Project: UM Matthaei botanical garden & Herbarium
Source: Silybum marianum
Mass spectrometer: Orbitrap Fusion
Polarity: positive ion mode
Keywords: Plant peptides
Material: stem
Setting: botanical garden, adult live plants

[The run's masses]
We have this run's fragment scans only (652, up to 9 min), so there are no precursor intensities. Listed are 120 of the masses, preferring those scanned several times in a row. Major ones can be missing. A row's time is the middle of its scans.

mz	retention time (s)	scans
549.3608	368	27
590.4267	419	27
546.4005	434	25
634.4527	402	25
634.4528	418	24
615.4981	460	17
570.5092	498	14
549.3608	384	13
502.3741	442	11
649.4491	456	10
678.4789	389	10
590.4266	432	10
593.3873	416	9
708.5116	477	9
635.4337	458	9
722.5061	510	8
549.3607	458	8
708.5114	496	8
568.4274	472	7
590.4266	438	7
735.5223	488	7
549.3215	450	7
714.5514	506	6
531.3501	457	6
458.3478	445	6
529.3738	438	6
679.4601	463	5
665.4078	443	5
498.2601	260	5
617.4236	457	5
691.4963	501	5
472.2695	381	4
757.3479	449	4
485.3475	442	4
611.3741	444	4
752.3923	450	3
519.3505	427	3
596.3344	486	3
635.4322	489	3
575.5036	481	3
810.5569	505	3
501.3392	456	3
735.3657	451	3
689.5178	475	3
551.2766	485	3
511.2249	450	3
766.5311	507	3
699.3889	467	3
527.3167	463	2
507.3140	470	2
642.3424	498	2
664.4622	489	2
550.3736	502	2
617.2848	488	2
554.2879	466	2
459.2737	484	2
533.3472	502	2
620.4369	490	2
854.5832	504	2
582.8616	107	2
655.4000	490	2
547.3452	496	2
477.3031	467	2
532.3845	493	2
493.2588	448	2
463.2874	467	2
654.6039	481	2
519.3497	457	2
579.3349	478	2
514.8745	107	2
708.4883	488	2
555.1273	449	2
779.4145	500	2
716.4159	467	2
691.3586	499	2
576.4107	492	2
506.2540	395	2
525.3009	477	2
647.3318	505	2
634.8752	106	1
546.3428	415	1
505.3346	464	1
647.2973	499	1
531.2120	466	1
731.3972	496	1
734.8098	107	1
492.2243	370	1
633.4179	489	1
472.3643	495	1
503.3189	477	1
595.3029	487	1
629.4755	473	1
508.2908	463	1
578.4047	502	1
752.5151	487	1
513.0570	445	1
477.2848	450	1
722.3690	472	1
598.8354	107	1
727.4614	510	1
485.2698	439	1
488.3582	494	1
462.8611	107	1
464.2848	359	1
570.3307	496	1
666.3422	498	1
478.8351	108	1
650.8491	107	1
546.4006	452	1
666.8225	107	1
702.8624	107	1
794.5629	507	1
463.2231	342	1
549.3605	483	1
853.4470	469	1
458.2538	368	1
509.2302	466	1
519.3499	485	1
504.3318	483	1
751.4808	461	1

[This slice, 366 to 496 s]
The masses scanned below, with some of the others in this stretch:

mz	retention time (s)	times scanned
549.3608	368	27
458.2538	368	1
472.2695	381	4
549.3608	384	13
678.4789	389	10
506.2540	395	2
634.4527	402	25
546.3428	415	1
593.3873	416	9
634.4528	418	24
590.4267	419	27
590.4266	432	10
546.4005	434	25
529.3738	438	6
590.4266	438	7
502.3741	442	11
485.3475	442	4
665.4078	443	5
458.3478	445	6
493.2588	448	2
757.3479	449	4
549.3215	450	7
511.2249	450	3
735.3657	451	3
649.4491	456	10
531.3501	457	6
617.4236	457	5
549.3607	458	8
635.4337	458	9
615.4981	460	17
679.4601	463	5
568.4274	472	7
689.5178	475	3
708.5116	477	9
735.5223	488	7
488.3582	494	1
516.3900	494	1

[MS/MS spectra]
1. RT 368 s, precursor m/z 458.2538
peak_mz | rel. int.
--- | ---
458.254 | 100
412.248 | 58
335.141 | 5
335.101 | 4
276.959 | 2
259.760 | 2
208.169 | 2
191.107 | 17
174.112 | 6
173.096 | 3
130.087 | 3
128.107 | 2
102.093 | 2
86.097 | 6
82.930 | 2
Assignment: Ion C26H36NO6+, likely [M+H]+ of C26H35NO6; structure open.
Fragment ions:
- 458.254: precursor
- 412.248: C25H34NO4+
- 191.107: C12H15O2+
- 174.112: C8H16NO3+
- 173.096: C12H13O+
- 130.087: C6H12NO2+
- 128.107: C7H14NO+
- 86.097: C5H12N+

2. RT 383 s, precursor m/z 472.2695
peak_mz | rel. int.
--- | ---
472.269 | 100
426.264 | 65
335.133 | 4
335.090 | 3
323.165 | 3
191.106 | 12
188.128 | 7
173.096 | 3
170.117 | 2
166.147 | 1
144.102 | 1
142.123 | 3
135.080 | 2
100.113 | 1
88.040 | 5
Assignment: Ion C27H38NO6+, likely [M+H]+ of C27H37NO6; structure open.
Fragment ions:
- 472.269: precursor
- 426.264: C26H36NO4+
- 323.165: C21H23O3+
- 191.106: C12H15O2+
- 188.128: C9H18NO3+
- 173.096: C12H13O+
- 142.123: C8H16NO+
- 88.040: C3H6NO2+
Chance of each structure for C27H37NO6 [M+H]+:
- 0.10 CC(C)CC(NCC(O)COc1ccc(C(C)(C)c2ccc(OCC3CO3)cc2)cc1)C(=O)O (in silico)
- 0.90 something else

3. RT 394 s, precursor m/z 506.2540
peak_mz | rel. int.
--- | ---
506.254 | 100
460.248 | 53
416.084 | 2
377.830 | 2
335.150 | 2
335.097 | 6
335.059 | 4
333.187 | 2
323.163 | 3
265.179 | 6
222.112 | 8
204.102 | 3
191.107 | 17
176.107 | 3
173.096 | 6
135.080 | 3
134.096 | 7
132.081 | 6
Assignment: Ion C30H36NO6+, likely [M+H]+ of C30H35NO6; structure open.
Fragment ions:
- 506.254: precursor
- 460.248: C29H34NO4+
- 335.150: C18H23O6+
- 323.163: C21H23O3+
- 265.179: C16H25O3+
- 222.112: C12H16NO3+
- 204.102: C12H14NO2+
- 191.107: C12H15O2+
- 176.107: C11H14NO+
- 173.096: C12H13O+
- 135.080: C9H11O+
- 134.096: C9H12N+
- 132.081: C9H10N+
Chance of each structure for C30H35NO6 [M+H]+:
- 0.16 CC(C)(c1ccc(OCC(O)CNC(Cc2ccccc2)C(=O)O)cc1)c1ccc(OCC2CO2)cc1 (in silico)
- 0.84 something else

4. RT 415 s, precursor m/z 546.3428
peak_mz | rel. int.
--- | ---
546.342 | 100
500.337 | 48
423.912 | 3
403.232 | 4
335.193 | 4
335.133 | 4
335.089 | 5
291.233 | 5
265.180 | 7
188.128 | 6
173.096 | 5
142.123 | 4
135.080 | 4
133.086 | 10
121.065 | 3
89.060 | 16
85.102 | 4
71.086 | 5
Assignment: Formula only (level 4): C31H47NO7, [M+H]+.
Fragment ions:
- 546.342: precursor
- 500.337: C30H46NO5+
- 291.233: C19H31O2+
- 265.180: C16H25O3+
- 188.128: C9H18NO3+
- 173.096: C12H13O+
- 142.123: C8H16NO+
- 135.080: C9H11O+
- 121.065: C8H9O+
- 85.102: C6H13+
- 71.086: C5H11+

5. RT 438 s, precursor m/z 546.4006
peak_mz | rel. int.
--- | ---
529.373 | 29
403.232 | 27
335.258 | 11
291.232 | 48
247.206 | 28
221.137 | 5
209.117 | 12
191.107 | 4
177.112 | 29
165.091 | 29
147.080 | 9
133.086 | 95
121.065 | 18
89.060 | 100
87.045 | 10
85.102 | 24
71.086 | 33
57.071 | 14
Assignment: Tentatively CCCCCCCCCc1ccc(OCCOCCOCCOCCOCCOCCOCCO)cc1 or a related isomer (C29H52O8, [M+NH4]+). Likely class: Benzene and substituted derivatives.
Fragment ions:
- 529.373: C29H53O8+
- 403.232: C20H35O8+
- 291.232: C19H31O2+
- 247.206: C17H27O+
- 209.117: C12H17O3+
- 191.107: C12H15O2+
- 165.091: C10H13O2+
- 147.080: C10H11O+
- 121.065: C8H9O+
- 87.045: C4H7O2+
- 85.102: C6H13+
- 71.086: C5H11+
- 57.071: C4H9+
Chance of each structure for C29H52O8 [M+NH4]+:
- 0.22 CCCCCCCCCc1ccc(OCCOCCOCCOCCOCCOCCOCCO)cc1
- 0.18 CCCCCCC(C)(C)c1ccc(OCCOCCOCCOCCOCCOCCOCCO)cc1
- 0.60 something else

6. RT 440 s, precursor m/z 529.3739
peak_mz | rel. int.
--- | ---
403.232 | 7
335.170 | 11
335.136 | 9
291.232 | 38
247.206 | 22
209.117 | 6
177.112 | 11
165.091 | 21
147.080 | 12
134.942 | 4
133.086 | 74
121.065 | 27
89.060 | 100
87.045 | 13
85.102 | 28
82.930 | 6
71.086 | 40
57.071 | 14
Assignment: Comes out with scan 5, and together they fit one molecule, C29H52O8, as [M+NH4]+ there and [M+H]+ here. That would make the ion C29H53O8+.
Fragment ions:
- 403.232: C20H35O8+
- 335.170: C15H27O8+
- 291.232: C19H31O2+
- 247.206: C17H27O+
- 209.117: C12H17O3+
- 165.091: C10H13O2+
- 147.080: C10H11O+
- 121.065: C8H9O+
- 87.045: C4H7O2+
- 85.102: C6H13+
- 71.086: C5H11+
- 57.071: C4H9+
Chance of each structure for C29H52O8 [M+H]+:
- 0.43 CCCCCCCCCc1ccc(OCCOCCOCCOCCOCCOCCOCCO)cc1
- 0.05 CCCCCCC(C)(C)c1ccc(OCCOCCOCCOCCOCCOCCOCCO)cc1
- 0.03 CCCCCCCCCc1ccccc1OCCOCCOCCOCCOCCOCCOCCO
- 0.49 something else

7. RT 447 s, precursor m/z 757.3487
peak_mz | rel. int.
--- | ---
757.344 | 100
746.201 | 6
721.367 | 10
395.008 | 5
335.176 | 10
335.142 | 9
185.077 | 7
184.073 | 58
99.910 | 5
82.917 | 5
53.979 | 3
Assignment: Formula candidates: C46H49N2O8+, score 0.09.

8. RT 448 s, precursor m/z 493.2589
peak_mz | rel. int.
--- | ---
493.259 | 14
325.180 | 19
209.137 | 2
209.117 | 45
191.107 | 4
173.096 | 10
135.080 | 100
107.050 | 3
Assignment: Ion C30H37O6+, likely [M+H]+ of C30H36O6; structure open. Likely class: Benzene and substituted derivatives.
Fragment ions:
- 493.259: precursor
- 325.180: C21H25O3+
- 209.117: C12H17O3+
- 173.096: C12H13O+
- 135.080: C9H11O+
Chance of each structure for C30H36O6 [M+H]+:
- 0.18 C=C(C)c1ccc(OCC(O)COc2ccc(C(C)(C)c3ccc(OCC(O)CO)cc3)cc2)cc1 (in silico)
- 0.82 something else

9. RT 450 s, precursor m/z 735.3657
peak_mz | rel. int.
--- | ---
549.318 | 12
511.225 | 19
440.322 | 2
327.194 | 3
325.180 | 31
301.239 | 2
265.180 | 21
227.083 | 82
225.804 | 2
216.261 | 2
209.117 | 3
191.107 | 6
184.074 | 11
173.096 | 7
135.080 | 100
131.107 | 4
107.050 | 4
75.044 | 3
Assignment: Formula candidates: C42H56O9P+, score 0.14.

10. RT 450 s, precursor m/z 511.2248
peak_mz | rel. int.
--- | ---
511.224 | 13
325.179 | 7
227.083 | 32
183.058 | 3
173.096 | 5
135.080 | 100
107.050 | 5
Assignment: Ion C30H36ClO5+, likely [M+H]+ of C30H35ClO5; structure open. Likely class: Benzene and substituted derivatives.
Fragment ions:
- 511.224: precursor
- 227.083: C12H16ClO2+
- 173.096: C12H13O+
- 135.080: C9H11O+
- 107.050: C7H7O+

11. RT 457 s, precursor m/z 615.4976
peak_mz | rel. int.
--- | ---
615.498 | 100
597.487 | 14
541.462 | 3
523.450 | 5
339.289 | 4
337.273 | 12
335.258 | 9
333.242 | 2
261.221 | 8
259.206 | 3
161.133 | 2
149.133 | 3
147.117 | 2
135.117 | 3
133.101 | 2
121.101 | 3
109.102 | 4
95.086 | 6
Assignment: Ion formula probably C39H67O5+.
Fragment ions:
- 615.498: precursor
- 597.487: C39H65O4+
- 541.462: C36H61O3+
- 523.450: C36H59O2+
- 339.289: C21H39O3+
- 337.273: C21H37O3+
- 335.258: C21H35O3+
- 333.242: C21H33O3+
- 261.221: C18H29O+
- 259.206: C18H27O+
- 161.133: C12H17+
- 149.133: C11H17+
- 147.117: C11H15+
- 135.117: C10H15+
- 133.101: C10H13+
- 121.101: C9H13+
- 109.102: C8H13+
- 95.086: C7H11+

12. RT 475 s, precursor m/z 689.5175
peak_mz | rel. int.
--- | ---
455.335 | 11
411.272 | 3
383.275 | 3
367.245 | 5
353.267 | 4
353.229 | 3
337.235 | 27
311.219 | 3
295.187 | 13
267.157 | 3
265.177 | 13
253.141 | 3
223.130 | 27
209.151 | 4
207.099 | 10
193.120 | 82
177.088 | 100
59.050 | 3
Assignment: Not annotated.

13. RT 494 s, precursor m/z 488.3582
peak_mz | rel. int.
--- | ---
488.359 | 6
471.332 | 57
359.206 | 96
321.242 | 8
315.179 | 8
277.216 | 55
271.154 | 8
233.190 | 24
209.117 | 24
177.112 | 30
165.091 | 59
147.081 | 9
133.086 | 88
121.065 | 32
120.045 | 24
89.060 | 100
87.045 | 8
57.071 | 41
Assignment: The ion is C26H50NO7+. Likely class: Benzene and substituted derivatives.
Fragment ions:
- 488.359: precursor
- 471.332: C26H47O7+
- 359.206: C18H31O7+
- 315.179: C16H27O6+
- 271.154: C14H23O5+
- 233.190: C16H25O+
- 209.117: C12H17O3+
- 165.091: C10H13O2+
- 147.081: C10H11O+
- 121.065: C8H9O+
- 87.045: C4H7O2+
- 57.071: C4H9+

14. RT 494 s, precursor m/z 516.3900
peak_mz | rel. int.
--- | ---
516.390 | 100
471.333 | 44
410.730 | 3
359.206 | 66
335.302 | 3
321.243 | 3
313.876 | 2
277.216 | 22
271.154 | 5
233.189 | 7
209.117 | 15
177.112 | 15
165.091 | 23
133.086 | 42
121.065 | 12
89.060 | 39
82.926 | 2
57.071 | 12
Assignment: Ion C28H54NO7+, likely [M+NH4]+ of C28H50O7; structure open.
Fragment ions:
- 516.390: precursor
- 471.333: C26H47O7+
- 359.206: C18H31O7+
- 277.216: C18H29O2+
- 271.154: C14H23O5+
- 233.189: C16H25O+
- 209.117: C12H17O3+
- 165.091: C10H13O2+
- 121.065: C8H9O+
- 57.071: C4H9+

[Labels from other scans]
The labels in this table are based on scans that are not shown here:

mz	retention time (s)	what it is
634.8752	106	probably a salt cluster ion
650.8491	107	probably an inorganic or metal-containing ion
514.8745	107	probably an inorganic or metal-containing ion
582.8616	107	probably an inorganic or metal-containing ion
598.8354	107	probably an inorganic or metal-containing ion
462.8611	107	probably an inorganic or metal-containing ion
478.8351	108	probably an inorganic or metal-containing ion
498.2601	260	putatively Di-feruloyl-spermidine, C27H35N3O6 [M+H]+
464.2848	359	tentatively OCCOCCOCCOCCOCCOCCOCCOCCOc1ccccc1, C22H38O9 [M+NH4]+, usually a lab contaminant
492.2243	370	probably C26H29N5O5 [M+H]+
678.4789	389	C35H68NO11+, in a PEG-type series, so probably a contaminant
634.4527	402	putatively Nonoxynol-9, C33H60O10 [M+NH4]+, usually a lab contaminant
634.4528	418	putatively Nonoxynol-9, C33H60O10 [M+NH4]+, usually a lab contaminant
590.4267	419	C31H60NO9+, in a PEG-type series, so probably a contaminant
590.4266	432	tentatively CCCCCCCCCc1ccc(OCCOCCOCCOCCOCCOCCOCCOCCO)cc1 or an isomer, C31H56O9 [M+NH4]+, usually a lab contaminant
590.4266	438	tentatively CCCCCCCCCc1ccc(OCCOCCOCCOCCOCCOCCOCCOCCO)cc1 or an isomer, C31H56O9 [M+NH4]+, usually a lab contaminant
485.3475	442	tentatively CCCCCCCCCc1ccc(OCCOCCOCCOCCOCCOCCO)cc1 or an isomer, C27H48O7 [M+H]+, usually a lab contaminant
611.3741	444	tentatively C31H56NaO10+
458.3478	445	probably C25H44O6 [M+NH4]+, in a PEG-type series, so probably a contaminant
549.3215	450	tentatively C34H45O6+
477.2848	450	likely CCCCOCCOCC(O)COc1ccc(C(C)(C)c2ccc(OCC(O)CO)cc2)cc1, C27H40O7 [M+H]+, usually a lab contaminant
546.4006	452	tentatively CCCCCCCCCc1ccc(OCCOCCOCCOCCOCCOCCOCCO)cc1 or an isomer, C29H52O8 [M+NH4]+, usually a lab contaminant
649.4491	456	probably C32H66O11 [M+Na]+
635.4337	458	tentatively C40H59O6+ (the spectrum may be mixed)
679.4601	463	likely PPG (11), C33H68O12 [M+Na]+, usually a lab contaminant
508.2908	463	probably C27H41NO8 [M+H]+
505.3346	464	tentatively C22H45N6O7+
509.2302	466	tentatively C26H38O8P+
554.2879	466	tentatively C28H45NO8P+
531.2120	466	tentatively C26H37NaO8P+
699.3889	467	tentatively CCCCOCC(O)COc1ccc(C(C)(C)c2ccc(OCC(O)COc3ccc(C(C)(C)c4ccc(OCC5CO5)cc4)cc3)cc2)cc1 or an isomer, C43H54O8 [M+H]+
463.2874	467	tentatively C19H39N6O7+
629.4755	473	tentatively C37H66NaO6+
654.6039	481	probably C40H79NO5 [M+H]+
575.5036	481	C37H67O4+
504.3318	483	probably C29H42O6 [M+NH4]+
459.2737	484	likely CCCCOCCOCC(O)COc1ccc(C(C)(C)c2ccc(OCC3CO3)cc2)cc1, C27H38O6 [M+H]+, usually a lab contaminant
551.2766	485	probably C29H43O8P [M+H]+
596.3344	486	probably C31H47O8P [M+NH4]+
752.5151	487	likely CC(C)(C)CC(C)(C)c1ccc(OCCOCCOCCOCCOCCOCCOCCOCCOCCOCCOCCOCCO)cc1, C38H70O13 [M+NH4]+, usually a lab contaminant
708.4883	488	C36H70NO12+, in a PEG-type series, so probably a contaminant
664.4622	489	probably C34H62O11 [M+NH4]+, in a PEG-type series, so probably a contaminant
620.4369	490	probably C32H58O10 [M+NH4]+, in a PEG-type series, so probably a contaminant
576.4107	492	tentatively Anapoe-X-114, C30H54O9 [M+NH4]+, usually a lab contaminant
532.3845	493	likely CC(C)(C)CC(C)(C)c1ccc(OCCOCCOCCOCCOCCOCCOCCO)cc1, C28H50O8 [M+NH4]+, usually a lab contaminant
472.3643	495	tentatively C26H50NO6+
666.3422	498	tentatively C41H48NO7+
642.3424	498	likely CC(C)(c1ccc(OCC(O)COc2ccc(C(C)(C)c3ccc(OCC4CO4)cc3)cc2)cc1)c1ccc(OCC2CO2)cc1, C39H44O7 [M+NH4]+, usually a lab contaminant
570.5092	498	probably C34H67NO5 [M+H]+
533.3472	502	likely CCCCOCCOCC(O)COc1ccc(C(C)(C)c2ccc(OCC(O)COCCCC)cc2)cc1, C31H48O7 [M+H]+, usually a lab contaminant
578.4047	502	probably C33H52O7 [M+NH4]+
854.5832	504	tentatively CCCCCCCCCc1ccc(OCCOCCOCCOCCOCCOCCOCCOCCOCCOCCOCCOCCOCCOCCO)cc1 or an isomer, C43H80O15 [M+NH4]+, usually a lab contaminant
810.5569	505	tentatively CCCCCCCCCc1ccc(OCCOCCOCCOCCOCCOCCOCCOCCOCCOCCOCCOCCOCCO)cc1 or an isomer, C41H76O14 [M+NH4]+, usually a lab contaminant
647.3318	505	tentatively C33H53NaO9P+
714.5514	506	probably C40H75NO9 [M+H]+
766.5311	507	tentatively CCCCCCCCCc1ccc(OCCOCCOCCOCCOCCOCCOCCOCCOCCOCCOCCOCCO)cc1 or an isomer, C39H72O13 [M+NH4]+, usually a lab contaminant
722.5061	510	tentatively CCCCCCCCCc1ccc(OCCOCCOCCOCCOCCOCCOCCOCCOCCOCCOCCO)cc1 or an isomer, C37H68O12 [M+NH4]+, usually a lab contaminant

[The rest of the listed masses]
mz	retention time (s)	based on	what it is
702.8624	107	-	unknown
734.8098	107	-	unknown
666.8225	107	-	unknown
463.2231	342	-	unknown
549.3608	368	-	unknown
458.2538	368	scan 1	probably C26H35NO6 [M+H]+
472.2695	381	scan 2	probably C27H37NO6 [M+H]+
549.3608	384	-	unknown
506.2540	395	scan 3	probably C30H35NO6 [M+H]+
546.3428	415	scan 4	probably C31H47NO7 [M+H]+
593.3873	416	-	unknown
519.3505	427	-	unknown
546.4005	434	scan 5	tentatively CCCCCCCCCc1ccc(OCCOCCOCCOCCOCCOCCOCCO)cc1 or an isomer, C29H52O8 [M+NH4]+, usually a lab contaminant
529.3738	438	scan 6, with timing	probably [M+H]+ of the molecule that gives 546.4005 (tentatively CCCCCCCCCc1ccc(OCCOCCOCCOCCOCCOCCOCCO)cc1 or an isomer), usually a lab contaminant
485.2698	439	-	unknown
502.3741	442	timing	probably [M+NH4]+ of the molecule that gives 485.3475 (tentatively CCCCCCCCCc1ccc(OCCOCCOCCOCCOCCOCCO)cc1 or an isomer), usually a lab contaminant
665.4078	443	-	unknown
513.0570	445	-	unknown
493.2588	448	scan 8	probably C30H36O6 [M+H]+
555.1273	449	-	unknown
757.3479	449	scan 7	unknown
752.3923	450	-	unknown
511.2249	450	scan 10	probably C30H35ClO5 [M+H]+
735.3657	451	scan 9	unknown
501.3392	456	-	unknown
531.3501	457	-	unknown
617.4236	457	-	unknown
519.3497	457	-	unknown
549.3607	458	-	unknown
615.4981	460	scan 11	tentatively C39H67O5+
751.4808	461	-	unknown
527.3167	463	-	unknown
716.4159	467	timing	probably [M+NH4]+ of the molecule that gives 699.3889 (C43H54O8)
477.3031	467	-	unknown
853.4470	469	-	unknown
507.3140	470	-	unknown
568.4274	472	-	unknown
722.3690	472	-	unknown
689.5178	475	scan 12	unknown
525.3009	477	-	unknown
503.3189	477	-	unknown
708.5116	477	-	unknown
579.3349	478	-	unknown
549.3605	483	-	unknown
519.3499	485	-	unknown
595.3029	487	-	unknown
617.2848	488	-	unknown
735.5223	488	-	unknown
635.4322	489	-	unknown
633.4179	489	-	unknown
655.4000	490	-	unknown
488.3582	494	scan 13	C26H50NO7+, in a PEG-type series, so probably a contaminant
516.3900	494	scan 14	probably C28H50O7 [M+NH4]+
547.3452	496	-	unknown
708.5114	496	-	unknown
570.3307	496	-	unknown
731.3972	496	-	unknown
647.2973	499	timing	probably [M+Na]+ of the molecule that gives 642.3424 (C39H44O7), usually a lab contaminant
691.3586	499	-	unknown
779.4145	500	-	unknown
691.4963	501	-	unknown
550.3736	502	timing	probably [M+NH4]+ of the molecule that gives 533.3472 (C31H48O7), usually a lab contaminant
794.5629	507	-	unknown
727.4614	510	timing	probably [M+Na]+ of the molecule that gives 722.5061 (C37H68O12), usually a lab contaminant

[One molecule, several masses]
- At 434 s, 2 masses probably come from one molecule, tentatively CCCCCCCCCc1ccc(OCCOCCOCCOCCOCCOCCOCCO)cc1 or an isomer (C29H52O8), usually a lab contaminant: 546.4005 [M+NH4]+ and 529.3738 [M+H]+.
- At 442 s, 2 masses probably come from one molecule, tentatively CCCCCCCCCc1ccc(OCCOCCOCCOCCOCCOCCO)cc1 or an isomer (C27H48O7), usually a lab contaminant: 485.3475 [M+H]+ and 502.3741 [M+NH4]+.
- At 467 s, 2 masses probably come from one molecule, tentatively CCCCOCC(O)COc1ccc(C(C)(C)c2ccc(OCC(O)COc3ccc(C(C)(C)c4ccc(OCC5CO5)cc4)cc3)cc2)cc1 or an isomer (C43H54O8): 699.3889 [M+H]+ and 716.4159 [M+NH4]+.
- At 498 s, 2 masses probably come from one molecule, likely CC(C)(c1ccc(OCC(O)COc2ccc(C(C)(C)c3ccc(OCC4CO4)cc3)cc2)cc1)c1ccc(OCC2CO2)cc1 (C39H44O7), usually a lab contaminant: 642.3424 [M+NH4]+ and 647.2973 [M+Na]+.
- At 502 s, 2 masses probably come from one molecule, likely CCCCOCCOCC(O)COc1ccc(C(C)(C)c2ccc(OCC(O)COCCCC)cc2)cc1 (C31H48O7), usually a lab contaminant: 533.3472 [M+H]+ and 550.3736 [M+NH4]+.
- At 510 s, 2 masses probably come from one molecule, tentatively CCCCCCCCCc1ccc(OCCOCCOCCOCCOCCOCCOCCOCCOCCOCCOCCO)cc1 or an isomer (C37H68O12), usually a lab contaminant: 722.5061 [M+NH4]+ and 727.4614 [M+Na]+.